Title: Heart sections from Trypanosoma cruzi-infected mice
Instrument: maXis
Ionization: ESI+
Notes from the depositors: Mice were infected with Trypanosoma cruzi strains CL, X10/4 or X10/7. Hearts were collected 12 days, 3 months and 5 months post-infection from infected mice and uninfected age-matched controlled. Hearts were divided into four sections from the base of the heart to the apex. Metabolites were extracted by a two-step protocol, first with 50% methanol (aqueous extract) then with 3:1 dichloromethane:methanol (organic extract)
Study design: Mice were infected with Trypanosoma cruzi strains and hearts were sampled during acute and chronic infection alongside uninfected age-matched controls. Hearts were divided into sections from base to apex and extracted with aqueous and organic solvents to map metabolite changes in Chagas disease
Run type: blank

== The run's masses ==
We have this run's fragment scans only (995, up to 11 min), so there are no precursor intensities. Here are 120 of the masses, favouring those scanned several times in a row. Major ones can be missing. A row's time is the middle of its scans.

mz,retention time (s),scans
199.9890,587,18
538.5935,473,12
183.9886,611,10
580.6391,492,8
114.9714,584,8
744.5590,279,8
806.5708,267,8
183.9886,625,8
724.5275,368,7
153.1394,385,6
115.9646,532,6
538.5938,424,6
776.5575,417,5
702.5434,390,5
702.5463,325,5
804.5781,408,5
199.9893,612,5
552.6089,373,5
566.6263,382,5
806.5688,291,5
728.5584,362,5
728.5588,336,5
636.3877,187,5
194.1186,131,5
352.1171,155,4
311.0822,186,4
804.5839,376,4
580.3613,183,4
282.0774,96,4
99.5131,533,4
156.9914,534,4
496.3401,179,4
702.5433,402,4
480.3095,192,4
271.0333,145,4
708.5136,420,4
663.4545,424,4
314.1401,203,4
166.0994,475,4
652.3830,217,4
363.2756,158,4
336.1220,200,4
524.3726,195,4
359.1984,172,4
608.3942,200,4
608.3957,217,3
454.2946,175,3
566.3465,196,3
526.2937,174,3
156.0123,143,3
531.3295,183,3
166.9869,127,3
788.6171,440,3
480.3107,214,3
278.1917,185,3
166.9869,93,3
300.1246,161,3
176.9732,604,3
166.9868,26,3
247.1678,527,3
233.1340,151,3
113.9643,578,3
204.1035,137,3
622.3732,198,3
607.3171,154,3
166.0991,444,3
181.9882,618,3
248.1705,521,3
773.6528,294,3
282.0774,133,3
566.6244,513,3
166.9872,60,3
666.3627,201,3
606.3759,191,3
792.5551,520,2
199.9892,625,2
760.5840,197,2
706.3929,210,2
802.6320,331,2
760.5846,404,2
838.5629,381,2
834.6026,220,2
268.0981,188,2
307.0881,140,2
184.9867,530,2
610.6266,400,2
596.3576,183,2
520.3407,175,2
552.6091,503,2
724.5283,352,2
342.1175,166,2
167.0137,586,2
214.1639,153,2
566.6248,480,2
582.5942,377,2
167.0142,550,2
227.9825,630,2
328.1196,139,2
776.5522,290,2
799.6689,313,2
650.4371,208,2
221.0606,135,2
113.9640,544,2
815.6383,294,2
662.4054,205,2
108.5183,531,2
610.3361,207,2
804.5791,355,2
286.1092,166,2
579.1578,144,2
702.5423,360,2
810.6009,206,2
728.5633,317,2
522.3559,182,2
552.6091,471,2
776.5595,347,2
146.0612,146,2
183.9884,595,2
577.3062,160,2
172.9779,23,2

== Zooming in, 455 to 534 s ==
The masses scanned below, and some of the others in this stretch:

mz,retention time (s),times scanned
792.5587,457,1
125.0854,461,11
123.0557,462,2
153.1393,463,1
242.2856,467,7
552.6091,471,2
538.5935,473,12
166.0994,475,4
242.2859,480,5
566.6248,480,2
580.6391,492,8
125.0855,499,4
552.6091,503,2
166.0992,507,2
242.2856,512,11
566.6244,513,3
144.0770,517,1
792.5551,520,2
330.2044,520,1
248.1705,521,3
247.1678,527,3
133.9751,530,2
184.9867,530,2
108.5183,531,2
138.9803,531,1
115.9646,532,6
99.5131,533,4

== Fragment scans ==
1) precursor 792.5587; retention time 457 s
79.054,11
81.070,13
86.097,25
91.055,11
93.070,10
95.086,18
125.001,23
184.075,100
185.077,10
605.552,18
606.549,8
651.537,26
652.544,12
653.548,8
Ion formula probably C45H79NO8P+. This scan alone may not settle the call.
Fragment ions:
  652.544 = C39H75NO4P+
  651.537 = C43H71O4+
  606.549 = C38H72NO4+
  605.552 = C39H73O4+
  125.001 = C2H6O4P+
  95.086 = C7H11+
  93.070 = C7H9+
  91.055 = C7H7+
  86.097 = C5H12N+
  81.070 = C6H9+
  79.054 = C6H7+

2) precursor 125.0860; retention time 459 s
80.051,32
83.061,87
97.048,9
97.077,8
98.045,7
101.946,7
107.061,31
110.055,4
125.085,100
By mass alone: 80.051 C5H6N+. No confident formula. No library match.

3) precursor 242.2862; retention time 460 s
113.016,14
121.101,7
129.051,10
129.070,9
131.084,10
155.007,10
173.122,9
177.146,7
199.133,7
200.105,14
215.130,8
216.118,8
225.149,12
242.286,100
Ion formula probably C16H36N+. This scan alone may not settle the call.

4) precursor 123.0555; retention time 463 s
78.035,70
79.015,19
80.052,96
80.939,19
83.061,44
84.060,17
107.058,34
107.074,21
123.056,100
Ion formula C6H7N2O+; adduct and structure open. This scan alone may not settle the call.

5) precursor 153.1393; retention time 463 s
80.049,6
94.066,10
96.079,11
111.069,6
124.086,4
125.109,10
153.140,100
Ion formula probably C9H17N2+.
Fragment ions:
  153.140 = precursor
  125.109 = C7H13N2+ loss of C2H4
  94.066 = C6H8N+ loss of C3H9N
  80.049 = C5H6N+ loss of C4H11N

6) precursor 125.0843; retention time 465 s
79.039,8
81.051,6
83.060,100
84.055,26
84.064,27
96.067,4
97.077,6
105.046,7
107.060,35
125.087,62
By mass alone: 97.077 C5H9N2+. No confident formula. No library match.

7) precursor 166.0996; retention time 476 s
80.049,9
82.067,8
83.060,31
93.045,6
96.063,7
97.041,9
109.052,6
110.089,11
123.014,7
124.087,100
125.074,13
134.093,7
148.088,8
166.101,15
By mass alone: 97.041 C4H5N2O+. No confident formula. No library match.

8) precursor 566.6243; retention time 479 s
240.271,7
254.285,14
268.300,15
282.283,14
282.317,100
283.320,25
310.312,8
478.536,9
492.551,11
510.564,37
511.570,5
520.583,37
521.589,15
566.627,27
Ion formula probably C38H80NO+.
Fragment ions:
  566.627 = precursor
  520.583 = C36H74N+ loss of C2H6O
  510.564 = C34H72NO+ loss of C4H8
  492.551 = C34H70N+ loss of C4H10O
  478.536 = C33H68N+ loss of C5H12O
  282.317 = C19H40N+
  268.300 = C18H38N+
  254.285 = C17H36N+
  240.271 = C16H34N+

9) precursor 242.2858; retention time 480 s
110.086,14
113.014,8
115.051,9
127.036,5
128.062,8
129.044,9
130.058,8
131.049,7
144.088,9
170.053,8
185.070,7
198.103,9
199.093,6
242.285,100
Ion formula probably C16H36N+. This scan alone may not settle the call.

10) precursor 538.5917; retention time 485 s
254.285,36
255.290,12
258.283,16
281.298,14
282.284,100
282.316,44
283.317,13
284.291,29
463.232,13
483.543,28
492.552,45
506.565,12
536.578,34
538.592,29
Ion formula probably C36H76NO+. This scan alone may not settle the call.

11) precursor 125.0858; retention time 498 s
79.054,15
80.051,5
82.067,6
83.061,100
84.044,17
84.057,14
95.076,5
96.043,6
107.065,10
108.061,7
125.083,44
By mass alone: 82.067 C5H8N+, 80.051 C5H6N+. No confident formula. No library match.

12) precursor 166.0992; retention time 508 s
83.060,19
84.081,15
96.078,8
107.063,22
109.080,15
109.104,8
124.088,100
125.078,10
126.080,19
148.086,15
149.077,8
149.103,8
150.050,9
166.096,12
C8H12N3O+; most likely C8H11N3O as [M+H]+. No structure assigned. This scan alone may not settle the call.
Fragment ions:
  148.086 = C8H10N3+ loss of H2O
  124.088 = C6H10N3+ loss of C2H2O
  84.081 = C5H10N+ loss of C3H2N2O
  83.060 = C4H7N2+ loss of C4H5NO

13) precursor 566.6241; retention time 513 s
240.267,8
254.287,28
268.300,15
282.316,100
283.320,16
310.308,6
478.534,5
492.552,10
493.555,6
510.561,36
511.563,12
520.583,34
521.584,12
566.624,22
Ion formula probably C38H80NO+.
Fragment ions:
  566.624 = precursor
  520.583 = C36H74N+ loss of C2H6O
  510.561 = C34H72NO+ loss of C4H8
  492.552 = C34H70N+ loss of C4H10O
  478.534 = C33H68N+ loss of C5H12O
  282.316 = C19H40N+
  268.300 = C18H38N+
  254.287 = C17H36N+
  240.267 = C16H34N+

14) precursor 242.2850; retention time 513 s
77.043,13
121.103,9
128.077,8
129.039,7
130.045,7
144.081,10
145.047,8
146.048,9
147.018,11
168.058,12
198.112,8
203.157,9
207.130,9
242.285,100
Ion formula probably C16H36N+. This scan alone may not settle the call.

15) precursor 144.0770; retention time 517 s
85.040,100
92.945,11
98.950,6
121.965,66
C5H10N3O2+; most likely C5H9N3O2 as [M+H]+. No structure assigned.
Fragment ions:
  85.040 = C3H5N2O+ loss of C2H5NO

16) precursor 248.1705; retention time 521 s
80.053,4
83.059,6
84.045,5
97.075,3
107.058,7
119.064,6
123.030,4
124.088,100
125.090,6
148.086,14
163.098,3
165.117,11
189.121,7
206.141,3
Ion formula probably C12H19N6+. The selected precursor is its M+1 isotope peak.

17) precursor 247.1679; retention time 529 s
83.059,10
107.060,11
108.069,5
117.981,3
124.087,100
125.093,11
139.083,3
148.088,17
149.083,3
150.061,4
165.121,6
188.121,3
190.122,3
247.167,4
Ion formula probably C12H19N6+. This scan alone may not settle the call.
Fragment ions:
  247.167 = precursor
  148.088 = C8H10N3+ loss of C4H9N3
  124.087 = C6H10N3+
  107.060 = C6H7N2+
  83.059 = C4H7N2+

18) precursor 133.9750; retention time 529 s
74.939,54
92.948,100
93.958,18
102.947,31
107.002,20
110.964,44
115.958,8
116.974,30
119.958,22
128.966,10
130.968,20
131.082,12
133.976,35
Likely inorganic or metal-containing ion.

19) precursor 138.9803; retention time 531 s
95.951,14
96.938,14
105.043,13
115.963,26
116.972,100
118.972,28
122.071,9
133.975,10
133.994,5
Likely inorganic or metal-containing ion.

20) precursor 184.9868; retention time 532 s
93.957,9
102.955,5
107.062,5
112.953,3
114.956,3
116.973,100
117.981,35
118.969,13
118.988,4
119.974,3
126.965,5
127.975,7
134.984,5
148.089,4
Likely inorganic or metal-containing ion. This scan alone may not settle the call.

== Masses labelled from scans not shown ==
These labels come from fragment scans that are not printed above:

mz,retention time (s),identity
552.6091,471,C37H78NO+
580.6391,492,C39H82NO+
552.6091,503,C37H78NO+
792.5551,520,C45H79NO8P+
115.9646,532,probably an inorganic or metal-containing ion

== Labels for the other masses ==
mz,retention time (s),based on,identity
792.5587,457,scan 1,tentatively C45H79NO8P+
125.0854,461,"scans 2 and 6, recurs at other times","unknown (perhaps background, or a peak's tail)"
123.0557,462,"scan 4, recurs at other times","probably C6H7N2O+ (perhaps background, or a peak's tail)"
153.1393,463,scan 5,tentatively C9H17N2+
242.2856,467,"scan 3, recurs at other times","tentatively C16H36N+ (perhaps background, or a peak's tail)"
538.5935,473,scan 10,tentatively C36H76NO+
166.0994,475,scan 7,unknown
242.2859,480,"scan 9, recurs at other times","tentatively C16H36N+ (perhaps background, or a peak's tail)"
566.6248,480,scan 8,tentatively C38H80NO+
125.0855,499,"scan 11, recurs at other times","unknown (perhaps background, or a peak's tail)"
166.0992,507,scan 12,probably C8H11N3O [M+H]+
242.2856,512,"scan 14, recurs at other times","tentatively C16H36N+ (perhaps background, or a peak's tail)"
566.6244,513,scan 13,tentatively C38H80NO+
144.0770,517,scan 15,probably C5H9N3O2 [M+H]+
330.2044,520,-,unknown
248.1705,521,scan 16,perhaps an isotope peak of C12H19N6+
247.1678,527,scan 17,tentatively C12H19N6+
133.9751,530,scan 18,probably an inorganic or metal-containing ion
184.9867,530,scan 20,probably an inorganic or metal-containing ion
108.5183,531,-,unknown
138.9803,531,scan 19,probably an inorganic or metal-containing ion
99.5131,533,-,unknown